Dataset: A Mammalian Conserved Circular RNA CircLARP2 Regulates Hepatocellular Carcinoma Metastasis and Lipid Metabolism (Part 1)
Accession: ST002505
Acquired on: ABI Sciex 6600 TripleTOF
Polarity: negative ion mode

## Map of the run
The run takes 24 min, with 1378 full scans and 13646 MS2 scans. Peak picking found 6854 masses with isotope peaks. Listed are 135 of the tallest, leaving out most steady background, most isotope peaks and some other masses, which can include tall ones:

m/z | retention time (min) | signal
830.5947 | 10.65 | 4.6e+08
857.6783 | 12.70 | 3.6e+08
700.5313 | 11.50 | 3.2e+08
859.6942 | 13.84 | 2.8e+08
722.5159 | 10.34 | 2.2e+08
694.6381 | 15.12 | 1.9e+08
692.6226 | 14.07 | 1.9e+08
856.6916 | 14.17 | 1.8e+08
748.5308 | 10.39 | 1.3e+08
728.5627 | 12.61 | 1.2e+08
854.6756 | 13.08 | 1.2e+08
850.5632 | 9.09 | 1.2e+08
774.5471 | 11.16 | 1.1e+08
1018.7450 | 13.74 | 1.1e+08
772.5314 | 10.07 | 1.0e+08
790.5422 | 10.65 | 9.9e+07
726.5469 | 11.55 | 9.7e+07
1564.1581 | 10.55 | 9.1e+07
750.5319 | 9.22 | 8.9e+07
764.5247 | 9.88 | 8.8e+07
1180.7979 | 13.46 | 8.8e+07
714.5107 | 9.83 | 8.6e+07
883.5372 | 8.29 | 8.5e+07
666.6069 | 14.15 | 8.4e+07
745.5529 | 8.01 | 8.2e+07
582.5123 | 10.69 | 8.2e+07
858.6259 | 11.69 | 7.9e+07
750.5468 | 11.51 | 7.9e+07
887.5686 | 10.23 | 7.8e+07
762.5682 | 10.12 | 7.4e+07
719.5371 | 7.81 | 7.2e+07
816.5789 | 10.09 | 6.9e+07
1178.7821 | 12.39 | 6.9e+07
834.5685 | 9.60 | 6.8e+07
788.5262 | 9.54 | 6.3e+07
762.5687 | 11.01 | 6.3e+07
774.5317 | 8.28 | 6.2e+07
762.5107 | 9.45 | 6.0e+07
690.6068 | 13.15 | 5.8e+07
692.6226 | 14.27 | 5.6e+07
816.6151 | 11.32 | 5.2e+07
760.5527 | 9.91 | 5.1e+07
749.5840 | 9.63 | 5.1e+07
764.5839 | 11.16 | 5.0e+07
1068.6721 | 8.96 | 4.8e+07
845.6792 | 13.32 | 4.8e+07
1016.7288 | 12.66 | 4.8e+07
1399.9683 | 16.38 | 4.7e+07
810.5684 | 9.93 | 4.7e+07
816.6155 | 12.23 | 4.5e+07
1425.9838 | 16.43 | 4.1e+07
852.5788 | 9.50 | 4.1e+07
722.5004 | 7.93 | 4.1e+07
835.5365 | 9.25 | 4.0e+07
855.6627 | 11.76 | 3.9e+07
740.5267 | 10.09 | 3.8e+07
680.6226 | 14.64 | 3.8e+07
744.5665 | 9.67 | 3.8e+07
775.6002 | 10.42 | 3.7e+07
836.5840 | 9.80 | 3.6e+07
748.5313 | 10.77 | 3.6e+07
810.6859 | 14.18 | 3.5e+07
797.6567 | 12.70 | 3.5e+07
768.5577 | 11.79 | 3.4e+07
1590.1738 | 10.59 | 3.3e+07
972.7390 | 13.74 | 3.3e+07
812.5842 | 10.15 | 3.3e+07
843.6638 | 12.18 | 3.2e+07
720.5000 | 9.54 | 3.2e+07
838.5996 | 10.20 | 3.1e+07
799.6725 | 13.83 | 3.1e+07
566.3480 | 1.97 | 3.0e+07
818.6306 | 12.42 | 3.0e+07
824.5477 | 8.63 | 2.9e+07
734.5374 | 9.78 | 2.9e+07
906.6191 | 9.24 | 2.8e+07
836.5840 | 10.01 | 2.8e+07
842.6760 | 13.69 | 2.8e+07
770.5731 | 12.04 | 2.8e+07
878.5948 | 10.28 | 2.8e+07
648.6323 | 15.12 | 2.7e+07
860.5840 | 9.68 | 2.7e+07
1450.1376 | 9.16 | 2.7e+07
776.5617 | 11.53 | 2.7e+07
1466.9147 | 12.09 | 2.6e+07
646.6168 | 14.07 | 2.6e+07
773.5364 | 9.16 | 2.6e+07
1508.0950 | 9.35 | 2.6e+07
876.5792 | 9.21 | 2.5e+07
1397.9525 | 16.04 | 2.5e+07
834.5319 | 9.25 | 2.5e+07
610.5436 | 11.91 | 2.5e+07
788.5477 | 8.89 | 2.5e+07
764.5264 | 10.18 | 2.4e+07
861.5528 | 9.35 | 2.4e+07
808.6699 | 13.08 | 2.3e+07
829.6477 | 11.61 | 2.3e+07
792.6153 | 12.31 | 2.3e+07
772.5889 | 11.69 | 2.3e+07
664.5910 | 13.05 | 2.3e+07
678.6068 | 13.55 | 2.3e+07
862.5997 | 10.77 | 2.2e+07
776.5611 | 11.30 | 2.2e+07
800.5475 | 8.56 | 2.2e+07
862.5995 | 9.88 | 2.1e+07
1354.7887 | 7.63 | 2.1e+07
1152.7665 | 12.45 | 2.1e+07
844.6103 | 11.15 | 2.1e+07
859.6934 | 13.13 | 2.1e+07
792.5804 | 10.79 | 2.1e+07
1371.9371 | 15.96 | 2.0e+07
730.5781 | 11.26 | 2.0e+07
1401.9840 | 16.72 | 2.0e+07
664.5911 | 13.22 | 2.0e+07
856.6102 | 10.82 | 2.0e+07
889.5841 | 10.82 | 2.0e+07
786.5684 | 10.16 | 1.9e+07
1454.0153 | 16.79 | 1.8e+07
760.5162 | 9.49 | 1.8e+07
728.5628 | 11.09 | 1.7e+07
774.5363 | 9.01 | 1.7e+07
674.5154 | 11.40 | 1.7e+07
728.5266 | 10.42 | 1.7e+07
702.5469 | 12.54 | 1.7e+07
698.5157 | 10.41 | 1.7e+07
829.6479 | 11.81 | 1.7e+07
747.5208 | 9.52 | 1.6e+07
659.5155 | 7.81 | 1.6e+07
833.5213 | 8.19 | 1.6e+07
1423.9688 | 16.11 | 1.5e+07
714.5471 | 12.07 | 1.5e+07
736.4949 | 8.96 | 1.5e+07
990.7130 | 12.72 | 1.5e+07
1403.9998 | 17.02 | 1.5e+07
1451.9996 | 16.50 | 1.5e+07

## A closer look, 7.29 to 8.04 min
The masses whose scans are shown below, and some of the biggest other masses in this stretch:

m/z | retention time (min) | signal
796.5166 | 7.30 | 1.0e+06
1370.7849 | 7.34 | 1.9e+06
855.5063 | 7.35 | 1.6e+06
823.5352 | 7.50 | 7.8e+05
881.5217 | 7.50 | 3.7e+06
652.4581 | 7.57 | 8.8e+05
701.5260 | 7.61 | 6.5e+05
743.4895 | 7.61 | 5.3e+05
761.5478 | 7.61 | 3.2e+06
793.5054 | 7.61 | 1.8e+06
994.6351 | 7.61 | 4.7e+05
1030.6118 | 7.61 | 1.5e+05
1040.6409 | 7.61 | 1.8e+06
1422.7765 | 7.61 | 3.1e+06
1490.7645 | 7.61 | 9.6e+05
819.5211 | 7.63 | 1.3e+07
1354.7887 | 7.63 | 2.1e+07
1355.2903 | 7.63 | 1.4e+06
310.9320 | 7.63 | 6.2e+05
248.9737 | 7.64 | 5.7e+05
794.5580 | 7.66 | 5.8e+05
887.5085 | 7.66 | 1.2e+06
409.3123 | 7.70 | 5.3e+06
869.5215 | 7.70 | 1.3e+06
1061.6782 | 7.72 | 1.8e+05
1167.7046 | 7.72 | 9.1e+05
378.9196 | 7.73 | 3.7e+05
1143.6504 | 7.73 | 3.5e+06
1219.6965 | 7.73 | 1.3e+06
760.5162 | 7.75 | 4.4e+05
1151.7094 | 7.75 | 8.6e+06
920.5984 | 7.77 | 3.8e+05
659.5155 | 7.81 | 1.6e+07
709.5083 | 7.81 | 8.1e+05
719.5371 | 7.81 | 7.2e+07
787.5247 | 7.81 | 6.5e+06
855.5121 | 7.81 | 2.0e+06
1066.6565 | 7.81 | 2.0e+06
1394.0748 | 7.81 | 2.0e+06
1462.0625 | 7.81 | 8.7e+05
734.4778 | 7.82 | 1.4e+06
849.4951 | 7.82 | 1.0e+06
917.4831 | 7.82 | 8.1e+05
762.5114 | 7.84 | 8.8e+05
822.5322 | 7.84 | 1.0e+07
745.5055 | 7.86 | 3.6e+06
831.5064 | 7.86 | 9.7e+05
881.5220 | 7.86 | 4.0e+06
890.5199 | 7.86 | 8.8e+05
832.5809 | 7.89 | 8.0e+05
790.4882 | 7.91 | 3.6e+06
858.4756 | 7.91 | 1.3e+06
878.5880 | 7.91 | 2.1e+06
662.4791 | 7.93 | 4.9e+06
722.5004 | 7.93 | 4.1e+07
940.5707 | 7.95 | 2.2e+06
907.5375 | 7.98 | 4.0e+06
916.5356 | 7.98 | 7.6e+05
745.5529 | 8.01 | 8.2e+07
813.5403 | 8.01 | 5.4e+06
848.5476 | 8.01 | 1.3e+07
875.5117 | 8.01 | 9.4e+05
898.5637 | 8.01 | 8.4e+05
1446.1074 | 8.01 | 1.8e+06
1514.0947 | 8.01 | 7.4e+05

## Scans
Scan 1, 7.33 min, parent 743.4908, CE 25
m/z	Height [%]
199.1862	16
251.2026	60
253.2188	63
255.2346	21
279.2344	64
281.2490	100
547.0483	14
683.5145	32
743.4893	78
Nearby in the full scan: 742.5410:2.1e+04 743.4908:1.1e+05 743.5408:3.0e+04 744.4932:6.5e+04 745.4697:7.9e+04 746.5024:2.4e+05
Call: Ion C40H72O10P-, likely [M-H]- of C40H73O10P; structure open. Class: Glycerophospholipids.
Annotated peaks:
  251.2026 = C16H27O2-
  253.2188 = C16H29O2-
  255.2346 = C16H31O2-
  279.2344 = C18H31O2-
  281.2490 = C18H33O2-
  743.4893 = C40H72O10P- precursor

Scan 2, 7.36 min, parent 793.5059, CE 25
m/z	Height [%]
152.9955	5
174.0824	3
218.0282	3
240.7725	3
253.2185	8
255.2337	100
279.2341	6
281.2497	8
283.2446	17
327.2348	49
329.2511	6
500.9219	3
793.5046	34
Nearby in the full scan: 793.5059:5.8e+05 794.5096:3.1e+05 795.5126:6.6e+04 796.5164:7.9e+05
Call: The fragments point to phosphatidylglycerol (or its isomer BMP): PG 16:0_22:6, C44H75O10P, [M-H]-. Double-bond positions are not determined.
Annotated peaks:
  152.9955 = C3H6O5P-
  253.2185 = C16H29O2-
  255.2337 = C16H31O2-
  279.2341 = C18H31O2-
  281.2497 = C18H33O2-
  283.2446 = C21H31-
  327.2348 = C22H31O2-
  793.5046 = C44H74O10P- precursor

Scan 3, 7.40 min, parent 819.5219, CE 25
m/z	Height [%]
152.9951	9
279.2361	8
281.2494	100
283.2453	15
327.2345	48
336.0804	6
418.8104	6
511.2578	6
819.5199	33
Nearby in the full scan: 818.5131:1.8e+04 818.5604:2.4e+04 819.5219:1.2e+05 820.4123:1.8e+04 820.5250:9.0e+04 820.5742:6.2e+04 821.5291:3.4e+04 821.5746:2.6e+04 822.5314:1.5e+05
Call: Lipid: PG 18:1_22:6 (C46H77O10P, [M-H]-).
Annotated peaks:
  281.2494 = C18H33O2-
  327.2345 = C22H31O2-
  819.5199 = C46H76O10P- precursor

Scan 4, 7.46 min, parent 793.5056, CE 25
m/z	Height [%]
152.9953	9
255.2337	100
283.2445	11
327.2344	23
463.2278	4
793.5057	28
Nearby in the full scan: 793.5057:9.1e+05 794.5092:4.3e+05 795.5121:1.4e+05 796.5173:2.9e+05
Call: Lipid: PG 16:0_22:6 (C44H75O10P, [M-H]-).
Annotated peaks:
  152.9953 = C3H6O5P-
  255.2337 = C16H31O2-
  283.2445 = C21H31-
  327.2344 = C22H31O2-
  793.5057 = C44H74O10P- precursor

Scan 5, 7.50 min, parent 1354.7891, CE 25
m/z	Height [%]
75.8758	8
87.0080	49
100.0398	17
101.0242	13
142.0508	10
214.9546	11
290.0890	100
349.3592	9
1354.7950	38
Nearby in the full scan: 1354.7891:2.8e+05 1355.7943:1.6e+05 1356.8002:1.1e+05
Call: Ion C65H116N3O26-, likely [M-H]- of C65H117N3O26; structure open. Class: Sphingolipids.
Annotated peaks:
  100.0398 = C4H6NO2-
  101.0242 = C4H5O3-
  142.0508 = C6H8NO3-
  290.0890 = C11H16NO8-
  349.3592 = C23H45N2-
  1354.7950 = C65H116N3O26- precursor

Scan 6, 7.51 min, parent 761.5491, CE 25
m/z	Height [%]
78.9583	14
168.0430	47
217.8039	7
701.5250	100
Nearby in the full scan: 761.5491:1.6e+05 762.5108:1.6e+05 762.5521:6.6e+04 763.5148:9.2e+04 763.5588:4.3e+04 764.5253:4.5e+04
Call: Ion C40H78N2O9P-, likely [M+HCOO]- of C39H77N2O7P; structure open. Class: Sphingolipids.
Annotated peaks:
  78.9583 = O3P-
  168.0430 = C4H11NO4P-
  701.5250 = C38H74N2O7P- (C2H4O2 lost)

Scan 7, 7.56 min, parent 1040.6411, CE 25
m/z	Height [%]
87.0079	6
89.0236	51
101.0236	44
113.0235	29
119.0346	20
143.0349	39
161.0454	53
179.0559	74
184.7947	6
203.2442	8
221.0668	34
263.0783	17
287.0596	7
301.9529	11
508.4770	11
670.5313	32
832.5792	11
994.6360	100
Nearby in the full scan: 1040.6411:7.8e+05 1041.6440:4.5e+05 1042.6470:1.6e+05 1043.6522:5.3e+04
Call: Composition C51H94NO20-; not identified further.
Annotated peaks:
  119.0346 = C4H7O4-
  143.0349 = C6H7O4-
  161.0454 = C6H9O5-
  179.0559 = C6H11O6-
  221.0668 = C8H13O7-
  263.0783 = C10H15O8-
  994.6360 = C50H92NO18- (CH2O2 lost)

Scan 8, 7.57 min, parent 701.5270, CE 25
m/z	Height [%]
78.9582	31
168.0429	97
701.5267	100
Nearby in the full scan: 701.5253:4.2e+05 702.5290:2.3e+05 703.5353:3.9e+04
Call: Tentative composition C38H74N2O7P-. This ion alone may not settle the call.
Annotated peaks:
  168.0429 = C4H11NO4P-
  701.5267 = C38H74N2O7P- precursor

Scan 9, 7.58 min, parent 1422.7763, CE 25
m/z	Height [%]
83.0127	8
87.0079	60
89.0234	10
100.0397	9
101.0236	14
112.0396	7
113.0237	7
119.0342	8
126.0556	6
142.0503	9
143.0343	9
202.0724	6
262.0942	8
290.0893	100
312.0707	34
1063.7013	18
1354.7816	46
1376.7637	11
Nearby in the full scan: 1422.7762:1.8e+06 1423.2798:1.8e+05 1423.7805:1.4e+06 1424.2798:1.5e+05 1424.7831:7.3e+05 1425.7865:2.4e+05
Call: Comes out with scan 5, and together they fit one molecule, C65H117N3O26, as [M-H]- there and [M-H+HCOONa]- here. Tentatively CCCCCCCCCCCCCC=CC(O)C(COC1OC(CO)C(OC2OC(CO)C(OC3OC(COC4(C(=O)O)CC(O)C(NC(C)=O)C(C(O)C(O)CO)O4)C(O)C(O)C3NC(C)=O)C(O)C2O)C(O)C1O)NC(=O)CCCCCCCCCCCCCCC or a related isomer (C65H117N3O26, [M-H+HCOONa]-). Class: Sphingolipids. This ion alone may not settle the call.
Annotated peaks:
  100.0397 = C4H6NO2-
  126.0556 = C6H8NO2-
  202.0724 = C8H12NO5-
  262.0942 = C10H16NO7-
  290.0893 = C11H16NO8-
  312.0707 = C11H15NNaO8-
  1063.7013 = C52H103O21-
  1354.7816 = C66H116NO27- (HN2NaO lost)

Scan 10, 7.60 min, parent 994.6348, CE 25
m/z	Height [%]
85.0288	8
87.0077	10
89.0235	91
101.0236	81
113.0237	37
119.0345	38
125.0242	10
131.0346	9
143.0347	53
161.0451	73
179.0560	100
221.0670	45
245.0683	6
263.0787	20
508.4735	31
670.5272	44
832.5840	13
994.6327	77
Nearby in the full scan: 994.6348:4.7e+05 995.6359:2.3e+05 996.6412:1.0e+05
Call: Comes out with scan 7, and together they fit one molecule, C50H93NO18, as [M+HCOO]- there and [M-H]- here. Tentatively iGb3Cer d18:1/14:0, CCCCCCCCCCCCCC=CC(O)C(COC1OC(CO)C(OC2OC(CO)C(O)C(OC3OC(CO)C(O)C(O)C3O)C2O)C(O)C1O)NC(=O)CCCCCCCCCCCCC or a related isomer (C50H93NO18, [M-H]-).
Annotated peaks:
  85.0288 = C4H5O2-
  119.0345 = C4H7O4-
  125.0242 = C6H5O3-
  131.0346 = C5H7O4-
  143.0347 = C6H7O4-
  161.0451 = C6H9O5-
  179.0560 = C6H11O6-
  221.0670 = C8H13O7-
  245.0683 = C10H13O7-
  263.0787 = C10H15O8-
  670.5272 = C38H72NO8-
  832.5840 = C44H82NO13-
  994.6327 = C50H92NO18- precursor

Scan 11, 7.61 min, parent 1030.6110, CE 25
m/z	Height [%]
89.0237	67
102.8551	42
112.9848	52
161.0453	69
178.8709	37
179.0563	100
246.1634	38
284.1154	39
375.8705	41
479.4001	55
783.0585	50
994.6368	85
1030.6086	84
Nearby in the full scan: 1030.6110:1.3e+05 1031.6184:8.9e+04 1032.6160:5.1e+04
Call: Comes out with scan 10, and together they fit one molecule, C50H93NO18, as [M-H]- there and [M+Cl]- here. Tentatively iGb3Cer d18:1/14:0, CCCCCCCCCCCCCC=CC(O)C(COC1OC(CO)C(OC2OC(CO)C(O)C(OC3OC(CO)C(O)C(O)C3O)C2O)C(O)C1O)NC(=O)CCCCCCCCCCCCC or a related isomer (C50H93NO18, [M+Cl]-). This ion alone may not settle the call.
Annotated peaks:
  89.0237 = C3H5O3-
  161.0453 = C6H9O5-
  179.0563 = C6H11O6-
  246.1634 = C13H25ClNO-
  284.1154 = C13H18NO6-
  479.4001 = C29H53NO4-•
  994.6368 = C50H92NO18- (HCl lost)
  1030.6086 = C50H93ClNO18- precursor

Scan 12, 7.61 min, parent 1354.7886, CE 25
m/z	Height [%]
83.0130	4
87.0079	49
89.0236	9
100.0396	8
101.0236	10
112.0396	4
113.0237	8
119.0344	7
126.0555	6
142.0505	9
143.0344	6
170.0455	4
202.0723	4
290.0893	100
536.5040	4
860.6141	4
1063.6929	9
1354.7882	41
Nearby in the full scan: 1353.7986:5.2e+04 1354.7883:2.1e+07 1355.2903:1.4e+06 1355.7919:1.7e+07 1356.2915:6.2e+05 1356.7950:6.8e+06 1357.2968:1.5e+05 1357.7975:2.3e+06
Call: Appears at about the same time as scan 9, and the two masses fit one molecule, C65H117N3O26, as [M-H+HCOONa]- there and [M-H]- here. Tentatively CCCCCCCCCCCCCC=CC(O)C(COC1OC(CO)C(OC2OC(CO)C(OC3OC(COC4(C(=O)O)CC(O)C(NC(C)=O)C(C(O)C(O)CO)O4)C(O)C(O)C3NC(C)=O)C(O)C2O)C(O)C1O)NC(=O)CCCCCCCCCCCCCCC or a related isomer (C65H117N3O26, [M-H]-). Class: Sphingolipids.
Annotated peaks:
  126.0555 = C6H8NO2-
  142.0505 = C6H8NO3-
  170.0455 = C7H8NO4-
  202.0723 = C8H12NO5-
  290.0893 = C11H16NO8-
  860.6141 = C46H86NO13-
  1063.6929 = C54H99N2O18-
  1354.7882 = C65H116N3O26- precursor

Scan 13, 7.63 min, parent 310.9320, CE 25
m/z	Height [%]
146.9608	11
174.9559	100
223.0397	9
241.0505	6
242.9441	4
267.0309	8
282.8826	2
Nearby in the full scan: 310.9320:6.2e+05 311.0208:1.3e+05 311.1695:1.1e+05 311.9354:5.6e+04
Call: Likely inorganic or metal-containing ion.

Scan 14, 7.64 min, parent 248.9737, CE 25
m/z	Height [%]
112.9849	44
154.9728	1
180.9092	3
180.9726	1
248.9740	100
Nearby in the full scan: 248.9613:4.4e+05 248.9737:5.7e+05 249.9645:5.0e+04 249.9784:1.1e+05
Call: Likely inorganic or metal-containing ion. This scan alone may not settle the call.

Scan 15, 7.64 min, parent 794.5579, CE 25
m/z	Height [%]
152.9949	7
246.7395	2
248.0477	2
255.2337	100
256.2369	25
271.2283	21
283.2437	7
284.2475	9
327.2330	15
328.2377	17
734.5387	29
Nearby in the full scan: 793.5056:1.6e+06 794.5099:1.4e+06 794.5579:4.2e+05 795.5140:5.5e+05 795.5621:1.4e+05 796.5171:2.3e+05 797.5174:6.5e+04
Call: A weak lead: PC 32:0;O, C40H80NO9P, [M+HCOO]-. The spectrum may be mixed.
Annotated peaks:
  255.2337 = C16H31O2-
  271.2283 = C16H31O3-
  283.2437 = C21H31-
  327.2330 = C22H31O2-

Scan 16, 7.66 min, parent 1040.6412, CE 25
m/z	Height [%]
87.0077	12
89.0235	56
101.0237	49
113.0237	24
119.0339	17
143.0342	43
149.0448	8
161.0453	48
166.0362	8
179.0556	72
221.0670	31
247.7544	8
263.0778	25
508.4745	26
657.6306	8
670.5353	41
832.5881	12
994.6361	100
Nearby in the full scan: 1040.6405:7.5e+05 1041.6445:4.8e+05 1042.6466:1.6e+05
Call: Appears at about the same time as scan 10, and together they fit one molecule, C50H93NO18, as [M-H]- there and [M+HCOO]- here. The ion is then C51H94NO20-.

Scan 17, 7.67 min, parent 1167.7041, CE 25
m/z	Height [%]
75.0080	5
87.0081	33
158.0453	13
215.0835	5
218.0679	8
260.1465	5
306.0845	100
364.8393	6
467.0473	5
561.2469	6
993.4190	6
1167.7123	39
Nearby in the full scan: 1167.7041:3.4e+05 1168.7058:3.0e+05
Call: Ion C57H103N2O22-, likely [M-H]- of C57H104N2O22; structure open.
Annotated peaks:
  87.0081 = C3H3O3-
  215.0835 = C12H11N2O2-
  218.0679 = C8H12NO6-
  306.0845 = C11H16NO9-
  1167.7123 = C57H103N2O22- precursor
Chance of each structure for C57H104N2O22 [M-H]-:
  0.43 CCCCCCCCCCCCCC=CC(O)C(COC1OC(CO)C(OC2OC(CO)C(O)C(OC3(C(=O)O)CC(O)C(NC(=O)CO)C(C(O)C(O)CO)O3)C2O)C(O)C1O)NC(=O)CCCCCCCCCCCCCCC
  0.57 something else

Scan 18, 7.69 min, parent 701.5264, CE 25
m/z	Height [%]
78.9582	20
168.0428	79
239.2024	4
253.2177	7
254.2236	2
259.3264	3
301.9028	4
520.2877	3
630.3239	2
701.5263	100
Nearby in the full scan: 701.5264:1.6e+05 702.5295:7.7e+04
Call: Tentative formulas, best first: C38H74N2O7P- 0.31.

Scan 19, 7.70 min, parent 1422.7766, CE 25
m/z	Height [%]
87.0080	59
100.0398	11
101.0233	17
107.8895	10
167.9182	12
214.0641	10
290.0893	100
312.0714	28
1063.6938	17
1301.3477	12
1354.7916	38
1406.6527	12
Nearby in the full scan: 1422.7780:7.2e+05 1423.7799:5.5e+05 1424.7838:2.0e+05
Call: Appears at about the same time as scan 5, and the two masses fit one molecule, C65H117N3O26, as [M-H]- there and [M-H+HCOONa]- here. Tentatively CCCCCCCCCCCCCC=CC(O)C(COC1OC(CO)C(OC2OC(CO)C(OC3OC(COC4(C(=O)O)CC(O)C(NC(C)=O)C(C(O)C(O)CO)O4)C(O)C(O)C3NC(C)=O)C(O)C2O)C(O)C1O)NC(=O)CCCCCCCCCCCCCCC or a related isomer (C65H117N3O26, [M-H+HCOONa]-). Class: Sphingolipids. This ion alone may not settle the call.
Annotated peaks:
  100.0398 = C4H6NO2-
  214.0641 = C14H9NNa-
  290.0893 = C11H16NO8-
  312.0714 = C11H15NNaO8-
  1354.7916 = C65H116N3O26- (CHNaO2 lost)

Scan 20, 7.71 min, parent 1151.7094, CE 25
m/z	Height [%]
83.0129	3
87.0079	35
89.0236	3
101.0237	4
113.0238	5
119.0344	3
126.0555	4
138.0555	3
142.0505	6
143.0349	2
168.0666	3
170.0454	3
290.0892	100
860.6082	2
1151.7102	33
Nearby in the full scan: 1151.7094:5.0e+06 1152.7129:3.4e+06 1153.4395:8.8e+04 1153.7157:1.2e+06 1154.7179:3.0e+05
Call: Ion C57H103N2O21-, likely [M-H]- of C57H104N2O21; structure open. Class: Sphingolipids.
Annotated peaks:
  113.0238 = C5H5O3-
  126.0555 = C6H8NO2-
  142.0505 = C6H8NO3-
  290.0892 = C11H16NO8-
  1151.7102 = C57H103N2O21- precursor

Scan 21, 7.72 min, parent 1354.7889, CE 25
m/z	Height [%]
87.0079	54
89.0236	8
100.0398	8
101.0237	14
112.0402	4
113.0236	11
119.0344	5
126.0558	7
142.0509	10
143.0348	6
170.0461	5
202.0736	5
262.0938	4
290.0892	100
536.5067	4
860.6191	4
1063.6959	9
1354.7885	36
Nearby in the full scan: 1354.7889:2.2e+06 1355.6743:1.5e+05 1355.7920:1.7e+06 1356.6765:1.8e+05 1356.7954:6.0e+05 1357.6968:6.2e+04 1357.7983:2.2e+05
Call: Elutes with scan 9, and together they fit one molecule, C65H117N3O26, as [M-H+HCOONa]- there and [M-H]- here. Tentatively CCCCCCCCCCCCCC=CC(O)C(COC1OC(CO)C(OC2OC(CO)C(OC3OC(COC4(C(=O)O)CC(O)C(NC(C)=O)C(C(O)C(O)CO)O4)C(O)C(O)C3NC(C)=O)C(O)C2O)C(O)C1O)NC(=O)CCCCCCCCCCCCCCC or a related isomer (C65H117N3O26, [M-H]-).
Annotated peaks:
  100.0398 = C4H6NO2-
  112.0402 = C5H6NO2-
  113.0236 = C3H3N3O2-•
  126.0558 = C6H8NO2-
  142.0509 = C6H8NO3-
  143.0348 = C6H7O4-
  170.0461 = C7H8NO4-
  202.0736 = C8H12NO5-
  262.0938 = C10H16NO7-
  290.0892 = C11H16NO8-
  1354.7885 = C65H116N3O26- precursor

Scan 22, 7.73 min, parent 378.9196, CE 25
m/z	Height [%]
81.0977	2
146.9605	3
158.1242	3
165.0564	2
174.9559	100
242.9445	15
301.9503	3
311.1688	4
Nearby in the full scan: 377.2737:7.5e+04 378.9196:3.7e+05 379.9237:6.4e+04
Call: Likely inorganic or metal-containing ion.

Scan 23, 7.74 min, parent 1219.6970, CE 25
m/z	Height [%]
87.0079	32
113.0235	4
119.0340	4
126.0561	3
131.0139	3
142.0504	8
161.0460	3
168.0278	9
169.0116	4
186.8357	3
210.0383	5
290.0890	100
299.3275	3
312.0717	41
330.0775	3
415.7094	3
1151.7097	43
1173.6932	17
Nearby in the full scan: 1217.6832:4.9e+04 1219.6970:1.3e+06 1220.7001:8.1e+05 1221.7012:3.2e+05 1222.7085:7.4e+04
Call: Appears at about the same time as scan 20, and together they fit one molecule, C57H104N2O21, as [M-H]- there and [M-H+HCOONa]- here. So this ion is probably C58H104N2NaO23-.
Annotated peaks:
  142.0504 = C6H8NO3-
  168.0278 = C5H7NNaO4-
  210.0383 = C7H9NNaO5-
  290.0890 = C11H16NO8-
  312.0717 = C11H15NNaO8-
  1173.6932 = C57H102N2NaO21- (CH2O2 lost)

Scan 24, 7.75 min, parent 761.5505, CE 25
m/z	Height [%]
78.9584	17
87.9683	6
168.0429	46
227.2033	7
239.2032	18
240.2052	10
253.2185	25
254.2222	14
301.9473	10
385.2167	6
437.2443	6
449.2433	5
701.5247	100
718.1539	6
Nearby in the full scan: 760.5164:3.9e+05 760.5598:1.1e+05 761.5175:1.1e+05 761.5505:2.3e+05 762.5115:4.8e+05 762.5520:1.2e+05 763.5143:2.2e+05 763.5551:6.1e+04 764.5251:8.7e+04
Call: Ion C40H78N2O9P-, likely [M+HCOO]- of C39H77N2O7P; structure open. Class: Sphingolipids.
Annotated peaks:
  78.9584 = O3P-
  168.0429 = C4H11NO4P-
  227.2033 = C14H27O2-
  239.2032 = C15H27O2-
  253.2185 = C16H29O2-
  385.2167 = C20H34O5P-
  437.2443 = C19H38N2O7P-
  449.2433 = C20H38N2O7P-
  701.5247 = C38H74N2O7P- (C2H4O2 lost)

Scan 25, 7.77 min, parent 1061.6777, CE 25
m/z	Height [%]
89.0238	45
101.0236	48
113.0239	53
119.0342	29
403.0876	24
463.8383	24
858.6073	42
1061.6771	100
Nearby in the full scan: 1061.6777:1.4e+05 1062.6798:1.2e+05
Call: Tentative composition C54H97N2O18-.
Annotated peaks:
  89.0238 = C3H5O3-
  113.0239 = C5H5O3-
  1061.6771 = C54H97N2O18- precursor
Chance of each structure for C54H98N2O18 [M-H]-:
  0.17 GA2 d18:0/16:2, CCCC=CCC=CCCCCCCCC(=O)NC(COC1OC(CO)C(OC2OC(CO)C(OC3OC(CO)C(O)C(O)C3NC(C)=O)C(O)C2O)C(O)C1O)C(O)CCCCCCCCCCCCCCC
  0.04 GA2 d20:1/14:1, CCCCC=CCCCCCCCC(=O)NC(COC1OC(CO)C(OC2OC(CO)C(OC3OC(CO)C(O)C(O)C3NC(C)=O)C(O)C2O)C(O)C1O)C(O)C=CCCCCCCCCCCCCCCC
  0.79 something else

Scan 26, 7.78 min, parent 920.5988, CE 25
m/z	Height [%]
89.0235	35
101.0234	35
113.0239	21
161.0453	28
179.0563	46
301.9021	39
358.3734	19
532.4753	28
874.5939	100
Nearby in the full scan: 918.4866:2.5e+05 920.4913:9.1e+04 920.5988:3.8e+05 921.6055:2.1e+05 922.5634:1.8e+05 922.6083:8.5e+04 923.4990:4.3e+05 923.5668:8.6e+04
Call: Tentative composition C47H86NO16-.
Annotated peaks:
  113.0239 = C5H5O3-
  161.0453 = C6H9O5-
  179.0563 = C6H11O6-
  532.4753 = C34H62NO3-
  874.5939 = C46H84NO14- (CH2O2 lost)

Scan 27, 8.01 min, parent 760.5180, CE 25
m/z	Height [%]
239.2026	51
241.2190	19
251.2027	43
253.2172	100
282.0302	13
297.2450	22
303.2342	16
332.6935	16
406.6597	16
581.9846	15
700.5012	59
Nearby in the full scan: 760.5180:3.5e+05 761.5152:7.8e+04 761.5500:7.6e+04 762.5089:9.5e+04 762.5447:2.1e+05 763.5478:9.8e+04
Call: Ion C40H75NO10P-, likely [M+HCOO]- of C39H74NO8P; structure open.
Annotated peaks:
  239.2026 = C15H27O2-
  241.2190 = C15H29O2-
  251.2027 = C16H27O2-
  253.2172 = C16H29O2-
  282.0302 = C12H11O6P-•
  297.2450 = C18H33O3-
  303.2342 = C20H31O2-

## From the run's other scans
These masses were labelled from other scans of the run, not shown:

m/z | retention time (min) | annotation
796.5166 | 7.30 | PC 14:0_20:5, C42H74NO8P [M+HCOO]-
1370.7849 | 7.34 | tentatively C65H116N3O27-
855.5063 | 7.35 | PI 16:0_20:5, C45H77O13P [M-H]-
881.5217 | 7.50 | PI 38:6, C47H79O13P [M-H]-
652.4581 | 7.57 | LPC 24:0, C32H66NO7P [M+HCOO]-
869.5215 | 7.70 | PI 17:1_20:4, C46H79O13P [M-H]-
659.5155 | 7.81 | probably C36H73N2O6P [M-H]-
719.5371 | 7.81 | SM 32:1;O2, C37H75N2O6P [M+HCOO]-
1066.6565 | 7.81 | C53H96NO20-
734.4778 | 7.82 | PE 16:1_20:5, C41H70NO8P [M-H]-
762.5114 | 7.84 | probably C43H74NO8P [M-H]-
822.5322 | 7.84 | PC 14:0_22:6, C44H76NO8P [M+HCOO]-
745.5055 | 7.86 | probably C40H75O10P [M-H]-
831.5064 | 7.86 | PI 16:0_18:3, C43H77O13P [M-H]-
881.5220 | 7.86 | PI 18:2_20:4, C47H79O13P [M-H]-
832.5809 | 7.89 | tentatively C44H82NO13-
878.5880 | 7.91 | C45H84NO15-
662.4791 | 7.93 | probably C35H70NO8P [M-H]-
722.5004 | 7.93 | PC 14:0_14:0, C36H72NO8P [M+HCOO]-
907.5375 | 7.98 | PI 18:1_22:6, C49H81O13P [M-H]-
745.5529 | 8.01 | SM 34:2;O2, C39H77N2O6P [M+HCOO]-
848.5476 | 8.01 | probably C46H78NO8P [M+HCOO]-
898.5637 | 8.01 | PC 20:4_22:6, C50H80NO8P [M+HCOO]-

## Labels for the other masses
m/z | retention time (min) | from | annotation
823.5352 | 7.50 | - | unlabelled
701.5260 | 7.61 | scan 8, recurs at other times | tentatively C38H74N2O7P- (perhaps background, or a peak's tail)
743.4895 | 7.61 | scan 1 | probably C40H73O10P [M-H]-
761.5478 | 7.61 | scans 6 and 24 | probably C39H77N2O7P [M+HCOO]-
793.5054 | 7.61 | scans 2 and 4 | PG 16:0_22:6 or its isomer BMP, C44H75O10P [M-H]-
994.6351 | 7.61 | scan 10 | tentatively iGb3Cer d18:1/14:0 or an isomer, C50H93NO18 [M-H]-
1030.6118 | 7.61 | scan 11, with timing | probably [M+Cl]- of the molecule that gives 994.6351 (tentatively iGb3Cer d18:1/14:0 or an isomer)
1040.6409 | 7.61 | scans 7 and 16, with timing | probably [M+HCOO]- of the molecule that gives 994.6351 (tentatively iGb3Cer d18:1/14:0 or an isomer)
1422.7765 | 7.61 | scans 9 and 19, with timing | probably [M-H+HCOONa]- of the molecule that gives 1354.7887 (C65H117N3O26)
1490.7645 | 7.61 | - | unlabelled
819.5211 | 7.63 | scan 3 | PG 18:1_22:6 or its isomer BMP, C46H77O10P [M-H]-
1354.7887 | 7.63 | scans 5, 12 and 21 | tentatively CCCCCCCCCCCCCC=CC(O)C(COC1OC(CO)C(OC2OC(CO)C(OC3OC(COC4(C(=O)O)CC(O)C(NC(C)=O)C(C(O)C(O)CO)O4)C(O)C(O)C3NC(C)=O)C(O)C2O)C(O)C1O)NC(=O)CCCCCCCCCCCCCCC or an isomer, C65H117N3O26 [M-H]-
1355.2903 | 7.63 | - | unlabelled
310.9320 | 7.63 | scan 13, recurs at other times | probably an inorganic or metal-containing ion (perhaps background, or a peak's tail)
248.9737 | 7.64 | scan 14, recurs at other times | probably an inorganic or metal-containing ion (perhaps background, or a peak's tail)
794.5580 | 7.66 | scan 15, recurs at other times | tentatively PC 32:0;O, C40H80NO9P [M+HCOO]- (the spectrum may be mixed) (perhaps background, or a peak's tail)
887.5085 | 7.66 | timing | probably [M-H+HCOONa]- of the molecule that gives 819.5211 (PG 18:1_22:6 or its isomer BMP)
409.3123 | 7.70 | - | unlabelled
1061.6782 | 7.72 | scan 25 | tentatively C54H97N2O18-
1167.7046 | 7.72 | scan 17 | probably C57H104N2O22 [M-H]-
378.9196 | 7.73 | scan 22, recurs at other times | probably an inorganic or metal-containing ion (perhaps background, or a peak's tail)
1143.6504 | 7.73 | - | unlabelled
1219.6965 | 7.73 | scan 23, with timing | probably [M-H+HCOONa]- of the molecule that gives 1151.7094 (C57H104N2O21)
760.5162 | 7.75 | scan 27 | probably C39H74NO8P [M+HCOO]-
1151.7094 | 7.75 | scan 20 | probably C57H104N2O21 [M-H]-
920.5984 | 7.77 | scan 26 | tentatively C47H86NO16-
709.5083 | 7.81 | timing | probably [M+Cl]- of the molecule that gives 719.5371 (SM 32:1;O2)
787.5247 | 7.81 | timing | probably [M+HCOO+HCOONa]- of the molecule that gives 719.5371 (SM 32:1;O2)
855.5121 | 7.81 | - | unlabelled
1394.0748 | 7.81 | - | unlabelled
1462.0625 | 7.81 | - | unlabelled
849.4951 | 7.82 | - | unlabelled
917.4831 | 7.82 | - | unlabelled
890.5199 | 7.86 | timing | probably [M+HCOO+HCOONa]- of the molecule that gives 822.5322 (PC 14:0_22:6)
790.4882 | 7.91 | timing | probably [M+HCOO+HCOONa]- of the molecule that gives 722.5004 (PC 14:0_14:0)
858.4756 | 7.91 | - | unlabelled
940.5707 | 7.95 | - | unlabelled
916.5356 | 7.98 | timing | probably [M+HCOO+HCOONa]- of the molecule that gives 848.5476 (C46H78NO8P)
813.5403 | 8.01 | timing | probably [M+HCOO+HCOONa]- of the molecule that gives 745.5529 (SM 34:2;O2)
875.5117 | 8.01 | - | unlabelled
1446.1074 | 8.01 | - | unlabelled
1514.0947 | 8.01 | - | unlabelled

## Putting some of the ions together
- At 7.61 min, 3 masses probably come from one molecule, tentatively iGb3Cer d18:1/14:0 or an isomer (C50H93NO18): 994.6351 [M-H]-, 1040.6409 [M+HCOO]- and 1030.6118 [M+Cl]-.
- At 7.63 min, 2 masses probably come from one molecule, PG 18:1_22:6 or its isomer BMP (C46H77O10P): 819.5211 [M-H]- and 887.5085 [M-H+HCOONa]-.
- At 7.63 min, 2 masses probably come from one molecule, tentatively CCCCCCCCCCCCCC=CC(O)C(COC1OC(CO)C(OC2OC(CO)C(OC3OC(COC4(C(=O)O)CC(O)C(NC(C)=O)C(C(O)C(O)CO)O4)C(O)C(O)C3NC(C)=O)C(O)C2O)C(O)C1O)NC(=O)CCCCCCCCCCCCCCC or an isomer (C65H117N3O26): 1354.7887 [M-H]- and 1422.7765 [M-H+HCOONa]-.
- At 7.75 min, 2 masses probably come from one molecule, C57H104N2O21: 1151.7094 [M-H]- and 1219.6965 [M-H+HCOONa]-.
- At 7.81 min, 3 masses probably come from one molecule, SM 32:1;O2 (C37H75N2O6P): 719.5371 [M+HCOO]-, 709.5083 [M+Cl]- and 787.5247 [M+HCOO+HCOONa]-.
- At 7.84 min, 2 masses probably come from one molecule, PC 14:0_22:6 (C44H76NO8P): 822.5322 [M+HCOO]- and 890.5199 [M+HCOO+HCOONa]-.
- At 7.93 min, 2 masses probably come from one molecule, PC 14:0_14:0 (C36H72NO8P): 722.5004 [M+HCOO]- and 790.4882 [M+HCOO+HCOONa]-.
- At 8.01 min, 2 masses probably come from one molecule, SM 34:2;O2 (C39H77N2O6P): 745.5529 [M+HCOO]- and 813.5403 [M+HCOO+HCOONa]-.
- At 8.01 min, 2 masses probably come from one molecule, C46H78NO8P: 848.5476 [M+HCOO]- and 916.5356 [M+HCOO+HCOONa]-.